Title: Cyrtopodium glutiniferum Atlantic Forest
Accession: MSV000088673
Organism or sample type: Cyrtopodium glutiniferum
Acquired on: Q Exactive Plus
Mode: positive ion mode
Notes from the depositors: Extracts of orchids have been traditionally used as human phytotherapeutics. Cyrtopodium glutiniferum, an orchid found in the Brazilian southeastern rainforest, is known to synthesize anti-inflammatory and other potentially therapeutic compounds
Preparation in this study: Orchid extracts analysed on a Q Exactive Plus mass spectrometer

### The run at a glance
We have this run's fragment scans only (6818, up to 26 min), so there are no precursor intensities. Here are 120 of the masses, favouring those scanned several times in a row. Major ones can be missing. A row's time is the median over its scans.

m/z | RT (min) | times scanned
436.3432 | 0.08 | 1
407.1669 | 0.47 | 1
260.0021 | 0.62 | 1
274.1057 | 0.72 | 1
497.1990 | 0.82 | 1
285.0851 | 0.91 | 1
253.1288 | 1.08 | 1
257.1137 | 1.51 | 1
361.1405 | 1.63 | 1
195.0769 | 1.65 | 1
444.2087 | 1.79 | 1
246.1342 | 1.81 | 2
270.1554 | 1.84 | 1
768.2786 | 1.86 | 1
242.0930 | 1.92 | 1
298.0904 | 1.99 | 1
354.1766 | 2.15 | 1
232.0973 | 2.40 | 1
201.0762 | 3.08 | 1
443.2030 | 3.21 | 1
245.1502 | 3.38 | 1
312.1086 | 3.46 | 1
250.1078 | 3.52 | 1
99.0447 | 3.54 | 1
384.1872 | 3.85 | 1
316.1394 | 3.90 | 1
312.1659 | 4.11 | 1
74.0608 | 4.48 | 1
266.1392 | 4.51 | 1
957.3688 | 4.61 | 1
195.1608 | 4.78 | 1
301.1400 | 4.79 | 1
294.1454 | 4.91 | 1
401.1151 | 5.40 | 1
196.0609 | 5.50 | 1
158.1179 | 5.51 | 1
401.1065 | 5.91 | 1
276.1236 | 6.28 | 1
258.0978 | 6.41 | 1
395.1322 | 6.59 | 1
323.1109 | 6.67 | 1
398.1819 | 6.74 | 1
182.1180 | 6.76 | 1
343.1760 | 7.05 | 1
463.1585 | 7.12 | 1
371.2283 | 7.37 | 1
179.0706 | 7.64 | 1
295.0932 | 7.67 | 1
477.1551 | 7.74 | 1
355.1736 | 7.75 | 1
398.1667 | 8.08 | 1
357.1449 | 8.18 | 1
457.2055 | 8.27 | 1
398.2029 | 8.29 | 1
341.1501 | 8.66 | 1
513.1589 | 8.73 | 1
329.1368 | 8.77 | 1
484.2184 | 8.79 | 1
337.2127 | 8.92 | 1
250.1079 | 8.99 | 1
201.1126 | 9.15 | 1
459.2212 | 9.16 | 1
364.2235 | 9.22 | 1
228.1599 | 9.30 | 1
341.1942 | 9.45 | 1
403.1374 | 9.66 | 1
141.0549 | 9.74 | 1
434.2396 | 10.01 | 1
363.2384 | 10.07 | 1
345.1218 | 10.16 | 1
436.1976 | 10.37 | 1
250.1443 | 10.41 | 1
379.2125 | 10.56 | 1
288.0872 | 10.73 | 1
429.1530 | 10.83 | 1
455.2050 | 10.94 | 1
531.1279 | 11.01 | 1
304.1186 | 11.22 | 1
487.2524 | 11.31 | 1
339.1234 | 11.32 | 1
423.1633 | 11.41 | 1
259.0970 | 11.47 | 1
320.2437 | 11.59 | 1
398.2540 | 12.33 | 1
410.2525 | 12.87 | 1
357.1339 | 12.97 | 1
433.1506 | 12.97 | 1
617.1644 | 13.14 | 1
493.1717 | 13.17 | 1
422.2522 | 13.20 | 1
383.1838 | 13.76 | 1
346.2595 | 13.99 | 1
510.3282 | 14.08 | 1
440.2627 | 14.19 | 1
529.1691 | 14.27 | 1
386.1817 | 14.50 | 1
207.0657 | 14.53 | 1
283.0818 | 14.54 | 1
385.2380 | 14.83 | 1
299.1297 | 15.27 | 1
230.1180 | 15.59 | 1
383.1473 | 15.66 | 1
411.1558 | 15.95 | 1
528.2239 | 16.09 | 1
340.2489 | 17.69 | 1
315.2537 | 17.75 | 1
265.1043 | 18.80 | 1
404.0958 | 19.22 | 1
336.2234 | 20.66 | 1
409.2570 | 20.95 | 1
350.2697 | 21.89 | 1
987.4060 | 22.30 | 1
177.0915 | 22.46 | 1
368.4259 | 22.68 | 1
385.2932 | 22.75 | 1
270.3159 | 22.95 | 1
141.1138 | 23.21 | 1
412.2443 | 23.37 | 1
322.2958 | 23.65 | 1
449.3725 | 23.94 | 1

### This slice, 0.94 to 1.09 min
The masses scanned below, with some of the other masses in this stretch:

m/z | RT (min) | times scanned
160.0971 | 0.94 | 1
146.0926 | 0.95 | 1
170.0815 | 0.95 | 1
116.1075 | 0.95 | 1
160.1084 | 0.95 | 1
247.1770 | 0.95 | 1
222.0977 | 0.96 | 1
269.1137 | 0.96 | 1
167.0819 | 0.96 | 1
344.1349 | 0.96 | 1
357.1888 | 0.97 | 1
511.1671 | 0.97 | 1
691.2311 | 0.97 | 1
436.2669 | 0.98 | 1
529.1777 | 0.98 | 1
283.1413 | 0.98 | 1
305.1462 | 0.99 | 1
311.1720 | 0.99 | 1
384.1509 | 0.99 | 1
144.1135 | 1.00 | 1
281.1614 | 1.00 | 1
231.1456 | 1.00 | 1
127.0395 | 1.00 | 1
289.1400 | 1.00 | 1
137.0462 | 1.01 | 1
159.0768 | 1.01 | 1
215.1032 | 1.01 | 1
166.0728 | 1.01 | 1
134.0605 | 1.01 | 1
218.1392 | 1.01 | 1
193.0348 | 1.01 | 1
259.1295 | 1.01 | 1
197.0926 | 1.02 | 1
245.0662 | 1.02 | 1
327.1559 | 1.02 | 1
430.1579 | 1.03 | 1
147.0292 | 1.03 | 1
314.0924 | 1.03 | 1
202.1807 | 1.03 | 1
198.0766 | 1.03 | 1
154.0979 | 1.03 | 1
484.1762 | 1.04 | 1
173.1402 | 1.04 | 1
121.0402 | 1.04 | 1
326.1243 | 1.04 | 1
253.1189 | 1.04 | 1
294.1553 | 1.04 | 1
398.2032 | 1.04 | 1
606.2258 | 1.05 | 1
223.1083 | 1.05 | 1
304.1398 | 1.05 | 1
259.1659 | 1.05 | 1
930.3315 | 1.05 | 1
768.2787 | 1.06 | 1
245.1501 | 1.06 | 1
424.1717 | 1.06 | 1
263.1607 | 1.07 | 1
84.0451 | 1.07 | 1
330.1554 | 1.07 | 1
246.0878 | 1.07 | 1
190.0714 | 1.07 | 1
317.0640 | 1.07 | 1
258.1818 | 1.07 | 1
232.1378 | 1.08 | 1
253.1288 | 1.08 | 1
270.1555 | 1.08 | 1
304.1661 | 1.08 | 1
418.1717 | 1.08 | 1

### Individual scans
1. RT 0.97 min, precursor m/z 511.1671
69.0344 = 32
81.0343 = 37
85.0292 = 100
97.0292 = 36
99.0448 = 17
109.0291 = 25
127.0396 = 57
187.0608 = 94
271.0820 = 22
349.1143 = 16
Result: Composition C20H31O15+; not identified further.
Peak formulas, by exact mass: 349.1143 = C14H21O10+ loss of C6H10O5; 271.0820 = C12H15O7+; 187.0608 = C8H11O5+; 127.0396 = C6H7O3+; 109.0291 = C6H5O2+; 99.0448 = C5H7O2+; 97.0292 = C5H5O2+; 85.0292 = C4H5O2+; 81.0343 = C5H5O+; 69.0344 = C4H5O+

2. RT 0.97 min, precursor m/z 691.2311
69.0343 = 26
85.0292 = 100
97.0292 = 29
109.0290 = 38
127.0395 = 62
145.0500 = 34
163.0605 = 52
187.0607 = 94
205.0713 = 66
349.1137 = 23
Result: Tentative composition C26H43O21+.
Peak formulas, by exact mass: 205.0713 = C8H13O6+; 187.0607 = C8H11O5+; 163.0605 = C6H11O5+; 145.0500 = C6H9O4+; 127.0395 = C6H7O3+; 109.0290 = C6H5O2+; 97.0292 = C5H5O2+; 85.0292 = C4H5O2+; 69.0343 = C4H5O+

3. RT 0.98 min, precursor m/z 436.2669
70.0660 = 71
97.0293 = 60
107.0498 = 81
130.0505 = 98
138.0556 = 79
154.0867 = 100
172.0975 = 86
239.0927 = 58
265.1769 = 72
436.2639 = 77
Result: By mass alone: 172.0975 C8H14NO3+, 154.0867 C8H12NO2+, 138.0556 C7H8NO2+, 130.0505 C5H8NO3+, 107.0498 C7H7O+, 97.0293 C5H5O2+.

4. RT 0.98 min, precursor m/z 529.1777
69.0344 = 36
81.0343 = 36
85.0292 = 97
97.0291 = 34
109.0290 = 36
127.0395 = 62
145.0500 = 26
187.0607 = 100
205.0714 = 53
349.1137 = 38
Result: Likely formula C20H32O16 ([M+H]+, ion C20H33O16+).
Peak formulas, by exact mass: 205.0714 = C8H13O6+; 187.0607 = C8H11O5+; 145.0500 = C6H9O4+; 127.0395 = C6H7O3+; 109.0290 = C6H5O2+; 97.0291 = C5H5O2+; 85.0292 = C4H5O2+; 81.0343 = C5H5O+; 69.0344 = C4H5O+

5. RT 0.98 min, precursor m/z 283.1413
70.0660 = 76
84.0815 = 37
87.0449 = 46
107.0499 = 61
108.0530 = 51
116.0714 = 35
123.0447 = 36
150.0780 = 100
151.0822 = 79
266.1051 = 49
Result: By mass alone: 150.0780 C6H8N5+, 123.0447 C7H7O2+, 116.0714 C5H10NO2+, 107.0499 C7H7O+, 87.0449 C4H7O2+, 84.0815 C5H10N+. Possible markers: 84.0815 (lysine or pipecolate immonium).

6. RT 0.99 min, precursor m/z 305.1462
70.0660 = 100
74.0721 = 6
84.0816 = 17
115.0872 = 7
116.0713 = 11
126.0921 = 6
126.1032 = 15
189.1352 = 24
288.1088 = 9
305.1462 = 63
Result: By mass alone: 126.1032 C6H12N3+, 126.0921 C7H12NO+, 116.0713 C5H10NO2+, 115.0872 C5H11N2O+, 84.0816 C5H10N+, 74.0721 C2H8N3+. Possible markers: 84.0816 (lysine or pipecolate immonium).

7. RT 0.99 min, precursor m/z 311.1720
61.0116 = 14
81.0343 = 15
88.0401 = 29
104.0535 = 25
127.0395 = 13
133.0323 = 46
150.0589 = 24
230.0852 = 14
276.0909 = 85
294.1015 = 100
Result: Tentative composition C14H23N4O4+. This scan alone may not settle the call. Some main peaks are unassigned, so the spectrum may be mixed.

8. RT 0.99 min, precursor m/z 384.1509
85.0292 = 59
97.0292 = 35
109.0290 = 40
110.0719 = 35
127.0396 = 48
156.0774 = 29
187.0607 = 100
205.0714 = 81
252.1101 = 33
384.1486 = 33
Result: Composition C14H26NO11+; not identified further.
Peak formulas, by exact mass: 384.1486 = precursor; 252.1101 = C9H18NO7+ loss of C5H8O4; 205.0714 = C8H13O6+ loss of C6H13NO5; 187.0607 = C8H11O5+ loss of C6H15NO6; 127.0396 = C6H7O3+; 109.0290 = C6H5O2+; 97.0292 = C5H5O2+; 85.0292 = C4H5O2+

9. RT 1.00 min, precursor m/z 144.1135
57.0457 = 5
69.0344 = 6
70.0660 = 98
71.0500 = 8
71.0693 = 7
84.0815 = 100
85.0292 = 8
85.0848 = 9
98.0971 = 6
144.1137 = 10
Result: Likely formula C6H13N3O ([M+H]+, ion C6H14N3O+).
Peak formulas, by exact mass: 144.1137 = precursor; 84.0815 = C5H10N+ loss of CH4N2O; 71.0500 = C4H7O+ loss of C2H7N3; 70.0660 = C4H8N+ loss of C2H6N2O; 69.0344 = C4H5O+ loss of C2H9N3; 57.0457 = C2H5N2+ loss of C4H9NO

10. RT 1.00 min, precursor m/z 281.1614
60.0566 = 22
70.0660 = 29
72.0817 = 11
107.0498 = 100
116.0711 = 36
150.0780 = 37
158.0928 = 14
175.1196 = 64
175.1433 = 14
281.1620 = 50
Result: Likely formula C13H20N4O3 ([M+H]+, ion C13H21N4O3+). Class: Carboxylic acids and derivatives.
Ranked candidates for C13H20N4O3 [M+H]+: 10% NC(N)=NCCCC(NCc1ccccc1O)C(=O)O; 90% not listed
Peak formulas, by exact mass: 281.1620 = precursor; 175.1196 = C6H15N4O2+ loss of C7H6O; 158.0928 = C6H12N3O2+ loss of C7H9NO; 116.0711 = C5H10NO2+ loss of C8H11N3O; 107.0498 = C7H7O+ loss of C6H14N4O2; 72.0817 = C4H10N+; 70.0660 = C4H8N+

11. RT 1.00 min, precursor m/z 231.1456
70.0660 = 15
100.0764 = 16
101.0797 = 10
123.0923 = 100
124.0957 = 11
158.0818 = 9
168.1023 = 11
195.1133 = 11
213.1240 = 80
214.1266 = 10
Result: Tentative composition C9H19N4O3+. The call may need more than this one scan.

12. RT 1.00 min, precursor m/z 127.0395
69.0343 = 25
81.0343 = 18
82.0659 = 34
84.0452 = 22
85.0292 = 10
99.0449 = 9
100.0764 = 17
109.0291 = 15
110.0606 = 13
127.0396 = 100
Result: Losses from the precursor: H2O to 109.0291, CO to 99.0449, C2H2O to 85.0292, CH2O2 to 81.0343. By mass alone: 109.0291 C6H5O2+, 99.0449 C5H7O2+, 85.0292 C4H5O2+, 81.0343 C5H5O+.

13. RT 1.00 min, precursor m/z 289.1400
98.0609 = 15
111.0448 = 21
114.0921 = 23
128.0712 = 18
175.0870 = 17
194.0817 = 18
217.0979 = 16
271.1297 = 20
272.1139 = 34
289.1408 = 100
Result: Composition C12H21N2O6+; not identified further.
Peak formulas, by exact mass: 289.1408 = precursor; 272.1139 = C12H18NO6+ loss of NH3; 271.1297 = C12H19N2O5+ loss of H2O; 217.0979 = C12H13N2O2+; 194.0817 = C10H12NO3+; 175.0870 = C10H11N2O+; 128.0712 = C6H10NO2+ loss of C6H11NO4; 114.0921 = C6H12NO+ loss of C6H9NO5; 111.0448 = C6H7O2+ loss of C6H14N2O4; 98.0609 = C5H8NO+ loss of C7H13NO5

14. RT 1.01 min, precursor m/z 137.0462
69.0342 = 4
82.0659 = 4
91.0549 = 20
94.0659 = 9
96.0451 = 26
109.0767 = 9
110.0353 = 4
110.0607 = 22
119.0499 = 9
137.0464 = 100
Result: Likely formula C5H4N4O ([M+H]+, ion C5H5N4O+).

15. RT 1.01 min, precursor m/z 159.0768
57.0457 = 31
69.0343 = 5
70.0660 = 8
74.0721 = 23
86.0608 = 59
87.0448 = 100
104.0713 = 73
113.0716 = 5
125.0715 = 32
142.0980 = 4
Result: Composition C6H11N2O3+; not identified further. Class: Carboxylic acids and derivatives.
Peak formulas, by exact mass: 113.0716 = C5H9N2O+ loss of CH2O2; 104.0713 = C4H10NO2+ loss of C2HNO; 87.0448 = C4H7O2+ loss of C2H4N2O; 86.0608 = C4H8NO+ loss of C2H3NO2; 70.0660 = C4H8N+ loss of C2H3NO3; 69.0343 = C4H5O+ loss of C2H6N2O2; 57.0457 = C2H5N2+ loss of C4H6O3

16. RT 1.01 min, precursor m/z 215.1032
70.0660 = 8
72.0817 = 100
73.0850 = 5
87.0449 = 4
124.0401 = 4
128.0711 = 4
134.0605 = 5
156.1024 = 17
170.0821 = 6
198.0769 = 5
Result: Composition C9H15N2O4+; not identified further.
Peak formulas, by exact mass: 198.0769 = C9H12NO4+ loss of NH3; 170.0821 = C8H12NO3+ loss of CH3NO; 156.1024 = C8H14NO2+ loss of CHNO2; 134.0605 = C8H8NO+; 124.0401 = C6H6NO2+ loss of C3H9NO2; 72.0817 = C4H10N+ loss of C5H5NO4; 70.0660 = C4H8N+ loss of C5H7NO4

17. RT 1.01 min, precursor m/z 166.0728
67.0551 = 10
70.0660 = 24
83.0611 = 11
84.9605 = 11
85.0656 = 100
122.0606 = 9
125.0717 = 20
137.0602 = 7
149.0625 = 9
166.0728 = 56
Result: Tentative composition C6H8N5O+. The call may need more than this one scan.

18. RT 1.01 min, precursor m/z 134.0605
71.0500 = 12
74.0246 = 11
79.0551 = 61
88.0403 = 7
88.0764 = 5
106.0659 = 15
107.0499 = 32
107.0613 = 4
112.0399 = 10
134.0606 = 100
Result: Composition C8H8NO+; not identified further.
Ranked candidates for C8H9NO2 [M+H-H2O]+: 31% 1,2,3,6-Tetrahydrophthalimide, O=C1NC(=O)C2CC=CCC12; 4% Phenylglycine, NC(C(=O)O)c1ccccc1; 65% not listed
Peak formulas, by exact mass: 134.0606 = precursor; 107.0499 = C7H7O+ loss of HCN; 106.0659 = C7H8N+ loss of CO; 79.0551 = C6H7+ loss of C2HNO

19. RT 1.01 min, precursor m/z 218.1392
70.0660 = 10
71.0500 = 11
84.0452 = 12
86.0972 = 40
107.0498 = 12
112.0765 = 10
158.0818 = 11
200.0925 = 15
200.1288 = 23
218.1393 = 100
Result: Composition C10H20NO4+; not identified further.
Peak formulas, by exact mass: 218.1393 = precursor; 200.1288 = C10H18NO3+ loss of H2O; 158.0818 = C7H12NO3+ loss of C3H8O; 112.0765 = C6H10NO+ loss of C4H10O3; 107.0498 = C7H7O+; 86.0972 = C5H12N+ loss of C5H8O4; 84.0452 = C4H6NO+ loss of C6H14O3; 71.0500 = C4H7O+ loss of C6H13NO3; 70.0660 = C4H8N+ loss of C6H12O4

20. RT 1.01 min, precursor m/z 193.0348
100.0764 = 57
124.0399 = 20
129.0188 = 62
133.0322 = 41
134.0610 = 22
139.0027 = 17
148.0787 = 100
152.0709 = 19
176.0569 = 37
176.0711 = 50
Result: Losses from the precursor: 3 H2O to 139.0027, CH2O2 + H2O to 129.0188. By mass alone: 129.0188 C5H5O4+, 124.0399 C6H6NO2+.

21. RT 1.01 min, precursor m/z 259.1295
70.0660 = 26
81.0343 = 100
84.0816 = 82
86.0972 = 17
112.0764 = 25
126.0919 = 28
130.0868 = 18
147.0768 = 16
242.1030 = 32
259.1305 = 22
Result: Composition C11H19N2O5+; not identified further. Class: Carboxylic acids and derivatives.
Ranked candidates for C11H15NO5 [M+NH4]+: 20% O=C(O)CCCC(NCc1ccco1)C(=O)O; 3% CC(=O)OC(C)C(NCc1ccco1)C(=O)O; 77% not listed
Peak formulas, by exact mass: 259.1305 = precursor; 242.1030 = C11H16NO5+ loss of NH3; 147.0768 = C5H11N2O3+ loss of C6H8O2; 130.0868 = C6H12NO2+ loss of C5H7NO3; 126.0919 = C7H12NO+ loss of C4H7NO4; 112.0764 = C6H10NO+ loss of C5H9NO4; 86.0972 = C5H12N+ loss of C6H7NO5; 84.0816 = C5H10N+ loss of C6H9NO5; 81.0343 = C5H5O+ loss of C6H14N2O4; 70.0660 = C4H8N+ loss of C7H11NO5

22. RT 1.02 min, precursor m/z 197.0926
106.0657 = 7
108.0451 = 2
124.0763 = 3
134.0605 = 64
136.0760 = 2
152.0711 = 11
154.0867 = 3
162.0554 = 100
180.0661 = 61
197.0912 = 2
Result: Composition C9H13N2O3+; not identified further.
Peak formulas, by exact mass: 197.0912 = precursor; 180.0661 = C9H10NO3+ loss of NH3; 162.0554 = C9H8NO2+ loss of H2O + NH3; 152.0711 = C8H10NO2+ loss of CH3NO; 134.0605 = C8H8NO+ loss of CH5NO2; 106.0657 = C7H8N+ loss of C2H5NO3

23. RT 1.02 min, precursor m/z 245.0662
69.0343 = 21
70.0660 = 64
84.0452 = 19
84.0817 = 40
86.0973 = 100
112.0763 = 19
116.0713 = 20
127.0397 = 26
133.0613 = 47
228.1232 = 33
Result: Losses from the precursor: C6H8O6 to 69.0343. By mass alone: 127.0397 C6H7O3+, 84.0452 C4H6NO+. Possible markers: 84.0452 (glutamate or glutamine fragment).

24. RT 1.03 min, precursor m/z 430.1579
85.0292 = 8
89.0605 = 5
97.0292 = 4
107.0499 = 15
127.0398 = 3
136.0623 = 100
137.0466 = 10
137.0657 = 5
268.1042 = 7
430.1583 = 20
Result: [M+H]+ of C16H23N5O9; a weak lead is Nc1ncnc2c1ncn2C1OC(CO)C(OC2OC(CO)C(O)C(O)C2O)C1O or something close to it. Class: Purine nucleosides.
Ranked candidates for C16H23N5O9 [M+H]+: 24% Nc1ncnc2c1ncn2C1OC(CO)C(OC2OC(CO)C(O)C(O)C2O)C1O; 7% Nc1ncnc2c1ncn2C1OC(COC2OC(CO)C(O)C(O)C2O)C(O)C1O (in silico); 69% not listed
Peak formulas, by exact mass: 430.1583 = precursor; 268.1042 = C9H18NO8+ loss of C7H6N4O; 137.0466 = C5H5N4O+; 136.0623 = C5H6N5+; 107.0499 = C7H7O+; 89.0605 = C4H9O2+; 85.0292 = C4H5O2+

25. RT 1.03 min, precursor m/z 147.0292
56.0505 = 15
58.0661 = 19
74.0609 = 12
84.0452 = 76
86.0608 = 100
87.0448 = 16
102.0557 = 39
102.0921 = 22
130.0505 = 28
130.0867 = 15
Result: By mass alone: 87.0448 C4H7O2+, 84.0452 C4H6NO+. Possible markers: 84.0452 (glutamate or glutamine fragment).

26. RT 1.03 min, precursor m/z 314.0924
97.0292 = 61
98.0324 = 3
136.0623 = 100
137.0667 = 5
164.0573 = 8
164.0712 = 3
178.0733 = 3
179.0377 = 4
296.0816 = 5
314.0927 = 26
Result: Formula C11H15N5O4S, ion [M+H]+. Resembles 5'-Deoxy-5'-(methylsulfinyl)adenosine (CS(=O)CC1OC(n2cnc3c(N)ncnc32)C(O)C1O) but not peak for peak; possibly an isomer. Class: Nucleosides, nucleotides, and analogues > 5'-deoxyribonucleosides.
Peak formulas, by exact mass: 314.0927 = precursor; 178.0733 = C7H8N5O+ loss of C4H8O3S; 164.0573 = C6H6N5O+ loss of C5H10O3S; 136.0623 = C5H6N5+ loss of C6H10O4S; 97.0292 = C5H5O2+

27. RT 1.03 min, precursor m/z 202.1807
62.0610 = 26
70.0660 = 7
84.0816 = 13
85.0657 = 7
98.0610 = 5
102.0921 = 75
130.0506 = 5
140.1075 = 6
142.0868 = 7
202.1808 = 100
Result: Likely 4-Hydroxy-1-(2-hydroxyethyl)-2,2,6,6-tetramethylpiperidine, CC1(C)CC(O)CC(C)(C)N1CCO (C11H23NO2, [M+H]+). Class: Piperidines.
Ranked candidates for C11H23NO2 [M+H]+: 74% 4-Hydroxy-1-(2-hydroxyethyl)-2,2,6,6-tetramethylpiperidine, CC1(C)CC(O)CC(C)(C)N1CCO; 4% 1-(2-hydroxyethyl)-2,2,5,6-tetramethylpiperidin-4-ol, CC1C(O)CC(C)(C)N(CCO)C1C; 4% 1-(2-hydroxyethyl)-2,2,5,5-tetramethylpiperidin-4-ol, CC1(C)CN(CCO)C(C)(C)CC1O; 18% not listed
Peak formulas, by exact mass: 202.1808 = precursor; 140.1075 = C8H14NO+; 102.0921 = C5H12NO+ loss of C6H12O; 98.0610 = C5H8NO+; 85.0657 = C5H9O+ loss of C6H15NO; 84.0816 = C5H10N+ tetrahydropyridinium (piperidine type); 70.0660 = C4H8N+ loss of C7H16O2; 62.0610 = C2H8NO+ loss of C9H16O

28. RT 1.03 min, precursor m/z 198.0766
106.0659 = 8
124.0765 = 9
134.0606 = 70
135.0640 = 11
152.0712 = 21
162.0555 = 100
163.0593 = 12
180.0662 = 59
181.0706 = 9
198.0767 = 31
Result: Likely formula C9H11NO4 ([M+H]+, ion C9H12NO4+).
Peak formulas, by exact mass: 198.0767 = precursor; 180.0662 = C9H10NO3+ loss of H2O; 162.0555 = C9H8NO2+ loss of 2 H2O; 152.0712 = C8H10NO2+ loss of CH2O2; 134.0606 = C8H8NO+ loss of CH2O2 + H2O; 124.0765 = C7H10NO+ loss of C2H2O3; 106.0659 = C7H8N+ loss of C2H4O4

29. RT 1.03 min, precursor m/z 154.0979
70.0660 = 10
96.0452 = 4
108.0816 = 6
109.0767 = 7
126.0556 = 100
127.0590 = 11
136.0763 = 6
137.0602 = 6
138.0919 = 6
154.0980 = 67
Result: Composition C7H12N3O+; not identified further.

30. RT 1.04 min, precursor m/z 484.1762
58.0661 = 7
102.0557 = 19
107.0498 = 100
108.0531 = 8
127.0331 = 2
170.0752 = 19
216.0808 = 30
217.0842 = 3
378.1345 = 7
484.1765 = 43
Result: By mass alone: 107.0498 C7H7O+, 102.0557 C4H8NO2+. Formula candidates: C21H30N3O8S+ 0.21.

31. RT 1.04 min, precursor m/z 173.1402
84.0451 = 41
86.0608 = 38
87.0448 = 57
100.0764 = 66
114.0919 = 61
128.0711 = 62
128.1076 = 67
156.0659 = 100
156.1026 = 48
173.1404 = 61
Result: Tentative composition C7H17N4O+.

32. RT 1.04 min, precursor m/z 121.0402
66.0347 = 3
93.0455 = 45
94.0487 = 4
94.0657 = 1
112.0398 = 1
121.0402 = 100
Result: Likely formula C6H4N2O ([M+H]+, ion C6H5N2O+).
Peak formulas, by exact mass: 121.0402 = precursor; 93.0455 = C5H5N2+ loss of CO; 66.0347 = C4H4N+ loss of C2HNO

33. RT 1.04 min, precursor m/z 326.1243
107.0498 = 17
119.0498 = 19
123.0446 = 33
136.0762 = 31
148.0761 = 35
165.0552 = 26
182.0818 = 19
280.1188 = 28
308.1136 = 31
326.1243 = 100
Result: Likely N-Fructosyl tyrosine, O=C(O)C(Cc1ccc(O)cc1)NCC1(O)OC(CO)C(O)C1O or a close isomer (C15H21NO8, [M+H-H2O]+). Class: Carboxylic acids and derivatives.
Ranked candidates for C15H21NO8 [M+H-H2O]+: 25% N-Fructosyl tyrosine, O=C(O)C(Cc1ccc(O)cc1)NCC1(O)OC(CO)C(O)C1O; 12% N-(1-deoxy-fructopyranos-1-yl)-tyrosine betaine, O=C(O)C(Cc1ccc(O)cc1)NCC1(O)OCC(O)C(O)C1O; 8% O=C(O)C(Cc1ccc(O)cc1)NCC(=O)C(O)C(O)C(O)CO; 7% O=C(O)C(Cc1ccc(O)cc1)NC1(CO)OC(CO)C(O)C1O; 48% not listed
Peak formulas, by exact mass: 326.1243 = precursor; 308.1136 = C15H18NO6+ loss of H2O; 280.1188 = C14H18NO5+ loss of CH2O2; 182.0818 = C9H12NO3+ loss of C6H8O4; 165.0552 = C9H9O3+ loss of C6H11NO4; 148.0761 = C9H10NO+ loss of C6H10O6; 136.0762 = C8H10NO+ loss of C7H10O6; 123.0446 = C7H7O2+; 119.0498 = C8H7O+; 107.0498 = C7H7O+

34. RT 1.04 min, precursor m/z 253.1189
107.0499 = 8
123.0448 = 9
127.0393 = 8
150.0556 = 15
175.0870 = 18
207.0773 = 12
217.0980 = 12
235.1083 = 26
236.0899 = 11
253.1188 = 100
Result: Losses from the precursor: H2O to 235.1083, 2 H2O to 217.0980, C2H6O to 207.0773. By mass alone: 127.0393 C6H7O3+, 123.0448 C7H7O2+, 107.0499 C7H7O+.

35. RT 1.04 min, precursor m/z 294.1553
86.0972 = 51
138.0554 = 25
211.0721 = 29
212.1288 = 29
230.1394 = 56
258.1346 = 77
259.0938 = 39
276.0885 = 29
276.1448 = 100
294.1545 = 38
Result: Likely formula C12H23NO7 ([M+H]+, ion C12H24NO7+). Class: Carboxylic acids and derivatives.
Ranked candidates for C12H23NO7 [M+H]+: 13% CCC(C)C(NC(C=O)C(O)C(O)C(O)CO)C(=O)O (in silico); 4% CC(C)CC(NCC(=O)C(O)C(O)C(O)CO)C(=O)O; 4% CCC(C)C(N)C(=O)OC(C=O)C(O)C(O)C(O)CO; 79% not listed
Peak formulas, by exact mass: 294.1545 = precursor; 276.1448 = C12H22NO6+ loss of H2O; 258.1346 = C12H20NO5+ loss of 2 H2O; 230.1394 = C11H20NO4+ loss of CH2O2 + H2O; 212.1288 = C11H18NO3+; 138.0554 = C7H8NO2+; 86.0972 = C5H12N+

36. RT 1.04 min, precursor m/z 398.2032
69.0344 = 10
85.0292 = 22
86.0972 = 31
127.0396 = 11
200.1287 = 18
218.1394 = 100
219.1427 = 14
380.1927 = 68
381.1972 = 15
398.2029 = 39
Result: Composition C16H32NO10+; not identified further. Class: Organooxygen compounds.
Peak formulas, by exact mass: 398.2029 = precursor; 380.1927 = C16H30NO9+ loss of H2O; 218.1394 = C10H20NO4+ loss of C6H12O6; 200.1287 = C10H18NO3+ loss of C6H14O7; 127.0396 = C6H7O3+; 86.0972 = C5H12N+; 85.0292 = C4H5O2+; 69.0344 = C4H5O+

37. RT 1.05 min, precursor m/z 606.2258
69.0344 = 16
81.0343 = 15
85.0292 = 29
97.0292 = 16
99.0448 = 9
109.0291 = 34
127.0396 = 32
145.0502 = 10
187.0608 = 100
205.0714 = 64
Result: Likely formula C22H36O18 ([M+NH4]+, ion C22H40NO18+). Class: Organooxygen compounds.
Peak formulas, by exact mass: 205.0714 = C8H13O6+; 187.0608 = C8H11O5+; 145.0502 = C6H9O4+; 127.0396 = C6H7O3+; 109.0291 = C6H5O2+; 99.0448 = C5H7O2+; 97.0292 = C5H5O2+; 85.0292 = C4H5O2+; 81.0343 = C5H5O+; 69.0344 = C4H5O+

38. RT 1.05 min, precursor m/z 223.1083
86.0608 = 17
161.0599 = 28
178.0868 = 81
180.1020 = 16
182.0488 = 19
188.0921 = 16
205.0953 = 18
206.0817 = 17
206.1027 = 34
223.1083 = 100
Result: Likely formula C11H14N2O3 ([M+H]+, ion C11H15N2O3+).
Peak formulas, by exact mass: 223.1083 = precursor; 206.0817 = C11H12NO3+ loss of NH3; 180.1020 = C10H14NO2+ loss of HNCO; 178.0868 = C10H12NO2+ loss of CH3NO; 161.0599 = C10H9O2+ loss of CH6N2O; 86.0608 = C4H8NO+ loss of C7H7NO2

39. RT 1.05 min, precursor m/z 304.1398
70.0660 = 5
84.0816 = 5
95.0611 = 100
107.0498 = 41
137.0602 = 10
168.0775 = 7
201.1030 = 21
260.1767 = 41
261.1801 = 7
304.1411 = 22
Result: Composition C13H22NO7+; not identified further. This scan alone may not settle the call. Some main peaks are unassigned, so the spectrum may be mixed.

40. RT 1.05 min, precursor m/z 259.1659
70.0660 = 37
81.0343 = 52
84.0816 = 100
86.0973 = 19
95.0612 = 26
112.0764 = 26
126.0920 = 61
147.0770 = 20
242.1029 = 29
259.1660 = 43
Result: Composition C12H23N2O4+; not identified further.
Peak formulas, by exact mass: 259.1660 = precursor; 147.0770 = C5H11N2O3+ loss of C7H12O; 126.0920 = C7H12NO+ loss of C5H11NO3; 112.0764 = C6H10NO+ loss of C6H13NO3; 95.0612 = C5H7N2+ loss of C7H16O4; 86.0973 = C5H12N+ loss of C7H11NO4; 84.0816 = C5H10N+ loss of C7H13NO4; 81.0343 = C5H5O+ loss of C7H18N2O3; 70.0660 = C4H8N+ loss of C8H15NO4

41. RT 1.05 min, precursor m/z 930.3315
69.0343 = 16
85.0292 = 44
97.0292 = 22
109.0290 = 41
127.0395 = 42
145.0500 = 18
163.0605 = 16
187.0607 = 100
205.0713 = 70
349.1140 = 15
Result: Likely formula C34H56O28 ([M+NH4]+, ion C34H60NO28+). Class: Organooxygen compounds.
Peak formulas, by exact mass: 349.1140 = C14H21O10+; 205.0713 = C8H13O6+; 187.0607 = C8H11O5+; 163.0605 = C6H11O5+; 145.0500 = C6H9O4+; 127.0395 = C6H7O3+; 109.0290 = C6H5O2+; 97.0292 = C5H5O2+; 85.0292 = C4H5O2+; 69.0343 = C4H5O+

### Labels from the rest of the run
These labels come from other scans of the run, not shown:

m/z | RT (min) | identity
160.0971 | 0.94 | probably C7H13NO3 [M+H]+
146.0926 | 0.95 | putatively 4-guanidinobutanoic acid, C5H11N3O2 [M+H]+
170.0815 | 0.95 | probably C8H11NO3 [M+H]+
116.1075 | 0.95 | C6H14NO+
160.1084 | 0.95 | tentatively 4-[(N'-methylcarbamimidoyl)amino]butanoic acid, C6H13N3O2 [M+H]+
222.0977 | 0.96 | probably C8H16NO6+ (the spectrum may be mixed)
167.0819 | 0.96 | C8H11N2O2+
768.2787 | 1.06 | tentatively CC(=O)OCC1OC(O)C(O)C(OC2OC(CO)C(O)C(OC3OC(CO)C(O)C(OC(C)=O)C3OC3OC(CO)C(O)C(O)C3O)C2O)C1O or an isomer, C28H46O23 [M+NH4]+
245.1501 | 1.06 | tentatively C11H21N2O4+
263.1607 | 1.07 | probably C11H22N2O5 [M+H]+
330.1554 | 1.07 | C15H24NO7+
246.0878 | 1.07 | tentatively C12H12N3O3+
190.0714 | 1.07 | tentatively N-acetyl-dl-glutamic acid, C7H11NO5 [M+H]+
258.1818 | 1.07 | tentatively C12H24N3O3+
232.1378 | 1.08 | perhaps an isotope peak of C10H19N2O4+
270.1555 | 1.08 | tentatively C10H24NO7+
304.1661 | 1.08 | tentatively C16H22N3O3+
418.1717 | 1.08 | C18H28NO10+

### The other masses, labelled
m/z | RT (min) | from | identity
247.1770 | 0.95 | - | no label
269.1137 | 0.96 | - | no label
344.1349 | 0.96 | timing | probably [M+H]+ of the molecule that gives 326.1243 (likely N-Fructosyl tyrosine or an isomer)
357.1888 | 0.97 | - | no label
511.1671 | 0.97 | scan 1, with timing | probably [M+H-H2O]+ of the molecule that gives 529.1777 (C20H32O16)
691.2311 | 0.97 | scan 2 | tentatively C26H43O21+
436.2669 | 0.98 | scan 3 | no label
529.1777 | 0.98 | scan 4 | probably C20H32O16 [M+H]+
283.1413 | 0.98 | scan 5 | no label
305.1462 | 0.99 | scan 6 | no label
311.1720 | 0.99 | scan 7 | tentatively C14H23N4O4+ (the spectrum may be mixed)
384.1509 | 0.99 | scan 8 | C14H26NO11+
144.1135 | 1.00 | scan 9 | probably C6H13N3O [M+H]+
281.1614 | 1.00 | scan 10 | probably C13H20N4O3 [M+H]+
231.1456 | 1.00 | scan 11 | tentatively C9H19N4O3+
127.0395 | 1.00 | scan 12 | no label
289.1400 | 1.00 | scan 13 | C12H21N2O6+
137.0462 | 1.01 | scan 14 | probably C5H4N4O [M+H]+
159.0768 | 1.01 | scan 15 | C6H11N2O3+
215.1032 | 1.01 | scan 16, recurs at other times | C9H15N2O4+ (perhaps background, or a peak's tail)
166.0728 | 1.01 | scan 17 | tentatively C6H8N5O+
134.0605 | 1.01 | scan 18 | C8H8NO+
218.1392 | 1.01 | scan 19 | C10H20NO4+
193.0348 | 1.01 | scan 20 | no label
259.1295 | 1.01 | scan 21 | C11H19N2O5+
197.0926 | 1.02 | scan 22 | C9H13N2O3+
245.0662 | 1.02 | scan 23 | no label
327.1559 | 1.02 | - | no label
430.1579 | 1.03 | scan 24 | tentatively Nc1ncnc2c1ncn2C1OC(CO)C(OC2OC(CO)C(O)C(O)C2O)C1O or an isomer, C16H23N5O9 [M+H]+
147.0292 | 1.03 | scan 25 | no label
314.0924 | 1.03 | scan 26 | tentatively 5'-Deoxy-5'-(methylsulfinyl)adenosine or an isomer, C11H15N5O4S [M+H]+
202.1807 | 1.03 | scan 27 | likely 4-Hydroxy-1-(2-hydroxyethyl)-2,2,6,6-tetramethylpiperidine, C11H23NO2 [M+H]+, usually a lab contaminant
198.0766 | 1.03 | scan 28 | probably C9H11NO4 [M+H]+
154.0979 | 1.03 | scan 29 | probably C7H12N3O+
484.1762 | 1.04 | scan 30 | no label
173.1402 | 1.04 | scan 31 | tentatively C7H17N4O+
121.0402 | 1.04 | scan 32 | probably C6H4N2O [M+H]+
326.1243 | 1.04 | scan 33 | likely N-Fructosyl tyrosine or an isomer, C15H21NO8 [M+H-H2O]+
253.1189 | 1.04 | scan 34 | no label
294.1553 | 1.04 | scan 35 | probably C12H23NO7 [M+H]+
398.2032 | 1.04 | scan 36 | C16H32NO10+
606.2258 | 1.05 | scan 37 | probably C22H36O18 [M+NH4]+
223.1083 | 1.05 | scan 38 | probably C11H14N2O3 [M+H]+
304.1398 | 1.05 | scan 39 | probably C13H22NO7+ (the spectrum may be mixed)
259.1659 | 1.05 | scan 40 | C12H23N2O4+
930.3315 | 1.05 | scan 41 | probably C34H56O28 [M+NH4]+
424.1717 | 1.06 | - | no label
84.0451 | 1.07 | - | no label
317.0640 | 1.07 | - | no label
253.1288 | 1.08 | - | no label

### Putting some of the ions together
- At 0.98 min, 2 masses probably come from one molecule, C20H32O16: 529.1777 [M+H]+ and 511.1671 [M+H-H2O]+.
- At 1.04 min, 2 masses probably come from one molecule, likely N-Fructosyl tyrosine or an isomer (C15H21NO8): 326.1243 [M+H-H2O]+ and 344.1349 [M+H]+.